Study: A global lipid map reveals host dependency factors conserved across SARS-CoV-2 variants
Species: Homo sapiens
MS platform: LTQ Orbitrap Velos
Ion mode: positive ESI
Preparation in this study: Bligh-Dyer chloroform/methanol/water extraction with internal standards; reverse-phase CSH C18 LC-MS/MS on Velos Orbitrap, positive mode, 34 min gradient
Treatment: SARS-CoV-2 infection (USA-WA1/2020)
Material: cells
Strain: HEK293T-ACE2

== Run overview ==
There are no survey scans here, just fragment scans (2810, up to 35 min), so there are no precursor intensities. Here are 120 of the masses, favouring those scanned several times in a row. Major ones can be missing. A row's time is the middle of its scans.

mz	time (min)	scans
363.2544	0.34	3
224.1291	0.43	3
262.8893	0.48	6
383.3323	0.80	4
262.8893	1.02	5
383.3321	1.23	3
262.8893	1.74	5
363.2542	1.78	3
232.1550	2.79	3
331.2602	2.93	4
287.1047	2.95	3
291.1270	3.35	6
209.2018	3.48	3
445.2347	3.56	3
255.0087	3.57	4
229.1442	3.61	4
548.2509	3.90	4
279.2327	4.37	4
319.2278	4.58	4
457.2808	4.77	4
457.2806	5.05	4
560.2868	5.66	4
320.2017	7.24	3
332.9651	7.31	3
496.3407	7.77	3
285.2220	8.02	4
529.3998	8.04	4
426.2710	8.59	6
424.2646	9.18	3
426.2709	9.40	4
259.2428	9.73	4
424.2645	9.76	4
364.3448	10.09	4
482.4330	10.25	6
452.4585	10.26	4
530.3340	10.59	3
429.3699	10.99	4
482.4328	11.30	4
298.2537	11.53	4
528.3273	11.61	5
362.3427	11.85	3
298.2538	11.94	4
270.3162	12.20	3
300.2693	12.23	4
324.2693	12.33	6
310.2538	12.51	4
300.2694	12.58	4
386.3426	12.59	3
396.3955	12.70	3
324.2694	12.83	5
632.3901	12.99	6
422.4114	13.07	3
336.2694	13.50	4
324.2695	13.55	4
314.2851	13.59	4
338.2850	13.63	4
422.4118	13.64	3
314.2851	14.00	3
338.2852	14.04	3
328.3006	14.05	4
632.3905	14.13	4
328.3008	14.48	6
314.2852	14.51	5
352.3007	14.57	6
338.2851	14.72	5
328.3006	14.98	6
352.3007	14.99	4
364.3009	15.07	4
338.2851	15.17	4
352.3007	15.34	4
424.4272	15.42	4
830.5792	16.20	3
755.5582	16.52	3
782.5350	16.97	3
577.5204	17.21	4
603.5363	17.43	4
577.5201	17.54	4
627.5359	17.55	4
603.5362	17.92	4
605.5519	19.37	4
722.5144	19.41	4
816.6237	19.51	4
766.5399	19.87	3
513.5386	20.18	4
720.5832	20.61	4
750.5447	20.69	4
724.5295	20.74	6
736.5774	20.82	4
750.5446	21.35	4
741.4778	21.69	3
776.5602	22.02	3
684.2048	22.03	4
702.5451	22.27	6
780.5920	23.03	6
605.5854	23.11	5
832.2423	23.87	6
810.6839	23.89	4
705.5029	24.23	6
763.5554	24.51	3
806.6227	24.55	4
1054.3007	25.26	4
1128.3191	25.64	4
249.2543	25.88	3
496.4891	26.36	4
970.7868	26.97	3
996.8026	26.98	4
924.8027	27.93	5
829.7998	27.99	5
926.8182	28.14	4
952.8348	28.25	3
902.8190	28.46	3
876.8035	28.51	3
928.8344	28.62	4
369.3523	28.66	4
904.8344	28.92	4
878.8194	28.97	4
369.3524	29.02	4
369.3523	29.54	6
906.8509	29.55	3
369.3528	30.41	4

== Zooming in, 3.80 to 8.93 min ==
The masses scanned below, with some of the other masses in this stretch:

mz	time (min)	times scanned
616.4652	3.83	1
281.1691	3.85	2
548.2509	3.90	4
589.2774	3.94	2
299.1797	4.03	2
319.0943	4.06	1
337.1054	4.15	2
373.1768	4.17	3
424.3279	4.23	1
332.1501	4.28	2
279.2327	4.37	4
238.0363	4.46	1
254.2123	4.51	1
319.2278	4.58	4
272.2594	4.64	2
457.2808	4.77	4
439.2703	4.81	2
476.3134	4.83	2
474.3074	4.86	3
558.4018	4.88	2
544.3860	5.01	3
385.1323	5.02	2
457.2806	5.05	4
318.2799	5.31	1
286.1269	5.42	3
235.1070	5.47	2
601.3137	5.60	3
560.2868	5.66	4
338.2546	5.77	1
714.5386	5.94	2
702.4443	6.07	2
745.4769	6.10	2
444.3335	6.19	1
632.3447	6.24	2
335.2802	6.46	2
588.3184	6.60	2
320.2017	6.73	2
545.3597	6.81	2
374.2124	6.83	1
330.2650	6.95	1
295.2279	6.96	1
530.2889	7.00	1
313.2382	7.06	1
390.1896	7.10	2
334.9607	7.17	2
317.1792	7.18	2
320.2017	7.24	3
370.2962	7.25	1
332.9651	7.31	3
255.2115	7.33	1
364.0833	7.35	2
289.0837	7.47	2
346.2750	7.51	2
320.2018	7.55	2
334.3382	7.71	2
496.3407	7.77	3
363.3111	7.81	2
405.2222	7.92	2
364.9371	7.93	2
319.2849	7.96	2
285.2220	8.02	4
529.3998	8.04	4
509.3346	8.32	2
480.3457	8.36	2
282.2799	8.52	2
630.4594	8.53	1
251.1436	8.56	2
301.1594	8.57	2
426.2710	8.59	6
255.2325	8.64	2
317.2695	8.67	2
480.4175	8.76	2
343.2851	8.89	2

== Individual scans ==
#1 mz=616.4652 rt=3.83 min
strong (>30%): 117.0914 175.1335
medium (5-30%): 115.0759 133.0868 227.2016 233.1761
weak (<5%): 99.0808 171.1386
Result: [M+NH4]+ of C30H62O11: PPG (10), CC(O)COC(C)COC(C)COC(C)COC(C)COC(C)COC(C)COC(C)COC(C)COC(C)CO, or an isomer much like it. Class: Organooxygen compounds.
Ranked candidates for C30H62O11 [M+NH4]+: 47% PPG (10), CC(O)COC(C)COC(C)COC(C)COC(C)COC(C)COC(C)COC(C)COC(C)COC(C)CO; 10% CC(O)COC(C)COC(C)COC(C)COC(C)COCC(C)OCC(C)OCC(C)OCC(C)OCC(C)O; 43% not listed
Assigned peaks: 115.0759 C6H11O2+; 117.0914 C6H13O2+; 133.0868 C6H13O3+; 175.1335 C9H19O3+; 227.2016 C14H27O2+; 233.1761 C12H25O4+

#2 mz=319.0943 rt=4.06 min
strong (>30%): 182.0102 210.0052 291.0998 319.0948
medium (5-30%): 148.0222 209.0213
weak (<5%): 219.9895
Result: C16H19N2OS2+; most likely C16H18N2OS2 as [M+H]+. No structure assigned.
Assigned peaks: 148.0222 C8H6NS+; 182.0102 C8H8NS2+; 209.0213 C9H9N2S2+; 210.0052 C9H8NOS2+; 219.9895 C10H6NOS2+; 291.0998 C15H19N2S2+; 319.0948 C16H19N2OS2+ (precursor)

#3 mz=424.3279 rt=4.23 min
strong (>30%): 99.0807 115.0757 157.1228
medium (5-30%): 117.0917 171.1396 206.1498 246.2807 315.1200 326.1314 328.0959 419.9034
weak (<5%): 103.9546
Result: C21H46NO7+; most likely C21H42O7 as [M+NH4]+. No structure assigned.
Ranked candidates for C21H42O7 [M+NH4]+: 27% C=CCOCC(C)OCC(C)OCC(C)OCC(C)OCC(C)OCC(C)O; 73% not listed
Assigned peaks: 99.0807 C6H11O+; 115.0757 C6H11O2+; 117.0917 C6H13O2+; 157.1228 C9H17O2+

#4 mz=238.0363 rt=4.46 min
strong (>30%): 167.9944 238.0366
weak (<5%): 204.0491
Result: C11H12NOS2+; most likely C11H11NOS2 as [M+H]+. No structure assigned.
Assigned peaks: 167.9944 C7H6NS2+; 238.0366 C11H12NOS2+ (precursor)

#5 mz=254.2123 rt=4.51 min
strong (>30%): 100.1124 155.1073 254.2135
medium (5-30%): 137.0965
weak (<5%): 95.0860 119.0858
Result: The ion is C15H28NO2+.
Assigned peaks: 95.0860 C7H11+; 100.1124 C6H14N+; 119.0858 C9H11+; 137.0965 C9H13O+; 155.1073 C9H15O2+; 254.2135 C15H28NO2+ (precursor)

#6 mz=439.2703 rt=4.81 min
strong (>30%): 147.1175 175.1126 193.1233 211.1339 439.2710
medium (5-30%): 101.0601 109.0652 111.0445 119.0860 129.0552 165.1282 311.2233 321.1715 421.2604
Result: The ion is C24H39O7+.
Assigned peaks: 101.0601 C5H9O2+; 109.0652 C7H9O+; 111.0445 C6H7O2+; 119.0860 C9H11+; 129.0552 C6H9O3+; 147.1175 C11H15+; 165.1282 C11H17O+; 175.1126 C12H15O+; 193.1233 C12H17O2+; 211.1339 C12H19O3+; 311.2233 C18H31O4+; 321.1715 C18H25O5+; 421.2604 C24H37O6+; 439.2710 C24H39O7+ (precursor)

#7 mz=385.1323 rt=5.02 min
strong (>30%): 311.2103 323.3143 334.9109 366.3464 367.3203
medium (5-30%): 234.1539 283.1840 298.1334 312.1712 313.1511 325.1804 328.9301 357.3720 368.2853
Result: Not annotated.

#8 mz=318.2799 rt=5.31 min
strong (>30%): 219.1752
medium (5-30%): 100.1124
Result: The ion is C21H36NO+.
Assigned peaks: 100.1124 C6H14N+; 219.1752 C15H23O+

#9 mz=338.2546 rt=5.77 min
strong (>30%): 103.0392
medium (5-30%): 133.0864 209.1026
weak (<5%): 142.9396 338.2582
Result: C16H36NO6+; most likely C16H32O6 as [M+NH4]+. No structure assigned. Class: Carboxylic acids and derivatives.
Assigned peaks: 103.0392 C4H7O3+; 133.0864 C6H13O3+; 209.1026 C8H17O6+; 338.2582 C16H36NO6+ (precursor)

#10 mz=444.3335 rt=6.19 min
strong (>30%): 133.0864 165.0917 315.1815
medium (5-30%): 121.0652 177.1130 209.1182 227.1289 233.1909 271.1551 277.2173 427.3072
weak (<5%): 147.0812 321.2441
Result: The ion is C24H46NO6+. Class: Benzene and substituted derivatives.
Assigned peaks: 121.0652 C8H9O+; 165.0917 C10H13O2+; 209.1182 C12H17O3+; 227.1289 C12H19O4+; 233.1909 C16H25O+; 271.1551 C14H23O5+; 315.1815 C16H27O6+; 427.3072 C24H43O6+

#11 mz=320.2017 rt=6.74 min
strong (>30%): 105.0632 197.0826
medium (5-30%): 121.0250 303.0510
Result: The ion is C22H26NO+. A better scan would help confirm this.

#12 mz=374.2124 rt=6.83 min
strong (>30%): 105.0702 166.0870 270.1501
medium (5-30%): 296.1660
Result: The ion is C25H28NO2+.
Assigned peaks: 105.0702 C8H9+; 166.0870 C9H12NO2+; 270.1501 C17H20NO2+; 296.1660 C19H22NO2+

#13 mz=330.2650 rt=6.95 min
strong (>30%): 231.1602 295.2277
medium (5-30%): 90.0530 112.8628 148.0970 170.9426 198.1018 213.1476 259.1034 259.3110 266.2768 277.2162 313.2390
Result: The ion is C18H36NO4+.
Assigned peaks: 231.1602 C12H23O4+; 277.2162 C18H29O2+; 295.2277 C18H31O3+; 313.2390 C18H33O4+

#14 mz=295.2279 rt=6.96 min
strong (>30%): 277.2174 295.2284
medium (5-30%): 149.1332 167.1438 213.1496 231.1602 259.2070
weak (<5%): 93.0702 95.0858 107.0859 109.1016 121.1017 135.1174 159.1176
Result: The ion is C18H31O3+.
Assigned peaks: 93.0702 C7H9+; 95.0858 C7H11+; 107.0859 C8H11+; 109.1016 C8H13+; 121.1017 C9H13+; 135.1174 C10H15+; 149.1332 C11H17+; 159.1176 C12H15+; 167.1438 C11H19O+; 213.1496 C12H21O3+; 259.2070 C18H27O+; 277.2174 C18H29O2+; 295.2284 C18H31O3+ (precursor)

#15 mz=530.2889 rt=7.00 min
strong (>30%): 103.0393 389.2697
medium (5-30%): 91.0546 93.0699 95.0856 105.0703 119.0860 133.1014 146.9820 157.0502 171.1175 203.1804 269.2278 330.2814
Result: The ion is C26H45NO8P+. Class: Glycerophospholipids.
Assigned peaks: 91.0546 C7H7+; 93.0699 C7H9+; 95.0856 C7H11+; 103.0393 C4H7O3+; 105.0703 C8H9+; 119.0860 C9H11+; 133.1014 C10H13+; 157.0502 C7H9O4+; 171.1175 C13H15+; 203.1804 C15H23+; 269.2278 C20H29+; 389.2697 C24H37O4+

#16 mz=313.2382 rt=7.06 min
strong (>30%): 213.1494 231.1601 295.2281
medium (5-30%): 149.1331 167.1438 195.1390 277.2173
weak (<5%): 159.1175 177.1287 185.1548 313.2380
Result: The ion is C18H33O4+.
Ranked candidates for C18H32O4 [M+H]+: 7% C=CCCCCOC(=O)CCCCCCCCCCC(=O)O (in silico); 5% 1,8-dioxacycloicosane-9,20-dione, O=C1CCCCCCCCCCC(=O)OCCCCCCO1; 88% not listed
Assigned peaks: 149.1331 C11H17+; 159.1175 C12H15+; 167.1438 C11H19O+; 195.1390 C12H19O2+; 213.1494 C12H21O3+; 231.1601 C12H23O4+; 277.2173 C18H29O2+; 295.2281 C18H31O3+; 313.2380 C18H33O4+ (precursor)

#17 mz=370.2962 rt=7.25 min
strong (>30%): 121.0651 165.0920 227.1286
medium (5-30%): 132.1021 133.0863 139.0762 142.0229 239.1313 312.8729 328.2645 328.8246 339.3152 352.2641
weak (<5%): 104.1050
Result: The ion is C21H40NO4+. Class: Phenol ethers.
Assigned peaks: 121.0651 C8H9O+; 139.0762 C8H11O2+; 165.0920 C10H13O2+; 227.1286 C12H19O4+

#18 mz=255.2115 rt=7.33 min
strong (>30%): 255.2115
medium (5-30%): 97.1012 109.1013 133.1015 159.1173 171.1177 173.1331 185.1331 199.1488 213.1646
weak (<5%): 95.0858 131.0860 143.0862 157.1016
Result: The ion is C19H27+.
Ranked candidates: 33% 18-Norabieta-8,11,13-trien-4-ol, CC(C)c1ccc2c(c1)CCC1C(C)(O)CCCC21C as [M+H-H2O]+; 17% C=C1CCCC2(C)c3ccc(C(C)C)cc3CCC12 as [M+H]+; 4% CC1=CCC2(C)c3ccc(C(C)C)cc3CCC2C1 as [M+H]+; 46% not listed
Assigned peaks: 95.0858 C7H11+; 97.1012 C7H13+; 109.1013 C8H13+; 131.0860 C10H11+; 133.1015 C10H13+; 143.0862 C11H11+; 157.1016 C12H13+; 159.1173 C12H15+; 171.1177 C13H15+; 173.1331 C13H17+; 185.1331 C14H17+; 199.1488 C15H19+; 213.1646 C16H21+; 255.2115 C19H27+ (precursor)

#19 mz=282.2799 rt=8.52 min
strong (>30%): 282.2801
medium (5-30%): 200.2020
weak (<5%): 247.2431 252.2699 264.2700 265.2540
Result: The ion is C18H36NO+.
Assigned peaks: 200.2020 C12H26NO+; 247.2431 C18H31+; 252.2699 C17H34N+; 264.2700 C18H34N+; 265.2540 C18H33O+; 282.2801 C18H36NO+ (precursor)

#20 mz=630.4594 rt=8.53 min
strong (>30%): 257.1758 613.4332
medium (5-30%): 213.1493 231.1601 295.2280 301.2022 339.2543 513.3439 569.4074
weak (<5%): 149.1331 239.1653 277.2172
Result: Losses from the precursor: NH3 to 613.4332. Formula candidates: C34H64NO9+, score 0.90. The first would be C34H60O9 as [M+NH4]+. Assuming C34H64NO9+: fragments: 613.4332 C34H61O9+, 569.4074 C32H57O8+, 513.3439 C28H49O8+, 339.2543 C20H35O4+, 301.2022 C16H29O5+, 295.2280 C18H31O3+, 277.2172 C18H29O2+, 257.1758 C14H25O4+, 239.1653 C14H23O3+, 231.1601 C12H23O4+, 213.1493 C12H21O3+.

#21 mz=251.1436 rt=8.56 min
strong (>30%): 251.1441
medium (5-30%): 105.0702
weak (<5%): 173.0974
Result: The ion is C18H19O+.
Assigned peaks: 105.0702 C8H9+; 173.0974 C12H13O+; 251.1441 C18H19O+ (precursor)

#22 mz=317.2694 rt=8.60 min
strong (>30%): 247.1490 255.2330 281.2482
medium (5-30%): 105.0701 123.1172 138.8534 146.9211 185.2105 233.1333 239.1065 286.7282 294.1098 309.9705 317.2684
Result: C18H37O4+; most likely C18H36O4 as [M+H]+. No structure assigned.
Ranked candidates for C18H36O4 [M+H]+: 27% 2-(2-hydroxyethoxy)ethyl tetradecanoate, CCCCCCCCCCCCCC(=O)OCCOCCO; 73% not listed
Assigned peaks: 105.0701 C8H9+; 123.1172 C9H15+; 255.2330 C16H31O2+; 281.2482 C18H33O2+; 317.2684 C18H37O4+ (precursor)

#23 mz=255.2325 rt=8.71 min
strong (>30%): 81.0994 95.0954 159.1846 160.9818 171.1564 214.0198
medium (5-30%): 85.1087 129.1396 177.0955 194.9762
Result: The ion is C16H31O2+. A better scan would help confirm this. Much of the strong signal is not assigned to this ion.

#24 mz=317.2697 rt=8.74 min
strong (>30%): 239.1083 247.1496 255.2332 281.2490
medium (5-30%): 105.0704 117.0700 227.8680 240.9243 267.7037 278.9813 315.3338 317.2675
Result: C18H37O4+; most likely C18H36O4 as [M+H]+. No structure assigned.

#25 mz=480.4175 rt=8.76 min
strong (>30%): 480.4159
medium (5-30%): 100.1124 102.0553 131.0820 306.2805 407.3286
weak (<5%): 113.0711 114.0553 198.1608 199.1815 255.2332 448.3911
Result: C28H54N3O3+; most likely C28H53N3O3 as [M+H]+. No structure assigned.
Assigned peaks: 100.1124 C6H14N+; 102.0553 C4H8NO2+; 114.0553 C5H8NO2+; 131.0820 C5H11N2O2+; 198.1608 C10H20N3O+; 199.1815 C11H23N2O+; 306.2805 C20H36NO+; 407.3286 C24H43N2O3+; 448.3911 C27H50N3O2+; 480.4159 C28H54N3O3+ (precursor)

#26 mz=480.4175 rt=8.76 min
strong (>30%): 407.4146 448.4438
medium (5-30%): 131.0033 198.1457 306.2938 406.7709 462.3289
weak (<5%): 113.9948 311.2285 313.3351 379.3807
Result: C28H54N3O3+; most likely C28H53N3O3 as [M+H]+. No structure assigned. A better scan would help confirm this.

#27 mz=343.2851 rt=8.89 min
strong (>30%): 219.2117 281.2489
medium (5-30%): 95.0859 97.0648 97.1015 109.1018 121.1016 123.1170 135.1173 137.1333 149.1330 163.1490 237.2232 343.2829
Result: [M+H]+ of C20H38O4; a weak lead is 2-(2-hydroxyethoxy)ethyl (Z)-hexadec-9-enoate, CCCCCCC=CCCCCCCCC(=O)OCCOCCO or something close to it. Class: Fatty Acyls.
Assigned peaks: 95.0859 C7H11+; 97.0648 C6H9O+; 97.1015 C7H13+; 109.1018 C8H13+; 121.1016 C9H13+; 123.1170 C9H15+; 135.1173 C10H15+; 137.1333 C10H17+; 149.1330 C11H17+; 163.1490 C12H19+; 281.2489 C18H33O2+; 343.2829 C20H39O4+ (precursor)

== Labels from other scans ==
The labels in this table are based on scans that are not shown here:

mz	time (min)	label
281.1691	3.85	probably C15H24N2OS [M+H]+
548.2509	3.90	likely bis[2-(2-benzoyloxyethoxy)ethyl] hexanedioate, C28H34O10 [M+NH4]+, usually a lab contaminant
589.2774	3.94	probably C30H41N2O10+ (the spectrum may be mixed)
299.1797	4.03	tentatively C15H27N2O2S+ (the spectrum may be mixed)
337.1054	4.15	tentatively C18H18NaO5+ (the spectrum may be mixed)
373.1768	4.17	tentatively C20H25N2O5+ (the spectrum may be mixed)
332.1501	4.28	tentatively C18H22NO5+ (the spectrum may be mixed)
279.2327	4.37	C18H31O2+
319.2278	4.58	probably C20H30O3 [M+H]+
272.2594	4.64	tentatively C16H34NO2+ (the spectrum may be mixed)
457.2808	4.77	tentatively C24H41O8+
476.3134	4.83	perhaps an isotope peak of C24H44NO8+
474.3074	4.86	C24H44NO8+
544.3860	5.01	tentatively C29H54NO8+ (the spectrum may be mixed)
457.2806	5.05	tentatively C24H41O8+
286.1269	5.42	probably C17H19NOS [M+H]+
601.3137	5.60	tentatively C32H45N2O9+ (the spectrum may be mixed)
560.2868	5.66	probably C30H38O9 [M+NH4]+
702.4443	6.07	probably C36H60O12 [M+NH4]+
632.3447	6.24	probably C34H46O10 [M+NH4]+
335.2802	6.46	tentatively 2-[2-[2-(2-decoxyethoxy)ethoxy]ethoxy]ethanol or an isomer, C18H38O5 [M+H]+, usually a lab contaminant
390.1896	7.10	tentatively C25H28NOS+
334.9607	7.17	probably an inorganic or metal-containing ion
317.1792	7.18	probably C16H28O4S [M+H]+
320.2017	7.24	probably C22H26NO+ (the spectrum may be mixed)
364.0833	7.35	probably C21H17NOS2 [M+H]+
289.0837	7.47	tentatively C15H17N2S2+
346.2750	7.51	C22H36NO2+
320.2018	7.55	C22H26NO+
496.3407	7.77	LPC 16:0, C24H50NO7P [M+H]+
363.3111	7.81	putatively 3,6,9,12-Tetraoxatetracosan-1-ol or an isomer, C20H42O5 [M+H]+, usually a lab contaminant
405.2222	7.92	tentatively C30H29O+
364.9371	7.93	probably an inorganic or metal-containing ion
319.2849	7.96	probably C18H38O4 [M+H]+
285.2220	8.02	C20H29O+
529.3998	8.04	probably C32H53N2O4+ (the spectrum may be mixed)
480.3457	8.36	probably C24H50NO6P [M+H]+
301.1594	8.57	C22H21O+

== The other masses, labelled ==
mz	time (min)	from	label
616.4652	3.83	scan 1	PPG (10) or an isomer, C30H62O11 [M+NH4]+, usually a lab contaminant
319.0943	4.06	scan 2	probably C16H18N2OS2 [M+H]+
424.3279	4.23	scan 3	probably C21H42O7 [M+NH4]+
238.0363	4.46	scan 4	probably C11H11NOS2 [M+H]+
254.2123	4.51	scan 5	C15H28NO2+
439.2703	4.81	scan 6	C24H39O7+
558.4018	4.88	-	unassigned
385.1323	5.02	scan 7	unassigned
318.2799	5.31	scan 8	C21H36NO+
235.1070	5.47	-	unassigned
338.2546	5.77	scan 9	probably C16H32O6 [M+NH4]+
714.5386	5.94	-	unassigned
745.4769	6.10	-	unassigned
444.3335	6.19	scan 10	C24H46NO6+, in a PEG-type series, so probably a contaminant
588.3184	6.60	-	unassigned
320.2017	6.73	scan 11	probably C22H26NO+
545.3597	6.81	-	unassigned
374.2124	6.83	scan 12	C25H28NO2+
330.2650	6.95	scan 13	C18H36NO4+
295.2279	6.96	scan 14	C18H31O3+
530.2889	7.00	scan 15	C26H45NO8P+
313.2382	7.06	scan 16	C18H33O4+
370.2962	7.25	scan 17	C21H40NO4+
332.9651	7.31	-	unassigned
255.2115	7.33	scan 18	C19H27+
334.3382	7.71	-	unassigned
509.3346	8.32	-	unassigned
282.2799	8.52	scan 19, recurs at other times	C18H36NO+ (perhaps background, or a peak's tail)
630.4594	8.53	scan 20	unassigned
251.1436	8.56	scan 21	C18H19O+
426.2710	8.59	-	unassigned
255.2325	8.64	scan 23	probably C16H31O2+ (the spectrum may be mixed)
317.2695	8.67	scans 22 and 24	probably C18H36O4 [M+H]+
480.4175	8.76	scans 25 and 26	probably C28H53N3O3 [M+H]+
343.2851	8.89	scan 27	tentatively 2-(2-hydroxyethoxy)ethyl (Z)-hexadec-9-enoate or an isomer, C20H38O4 [M+H]+, usually a lab contaminant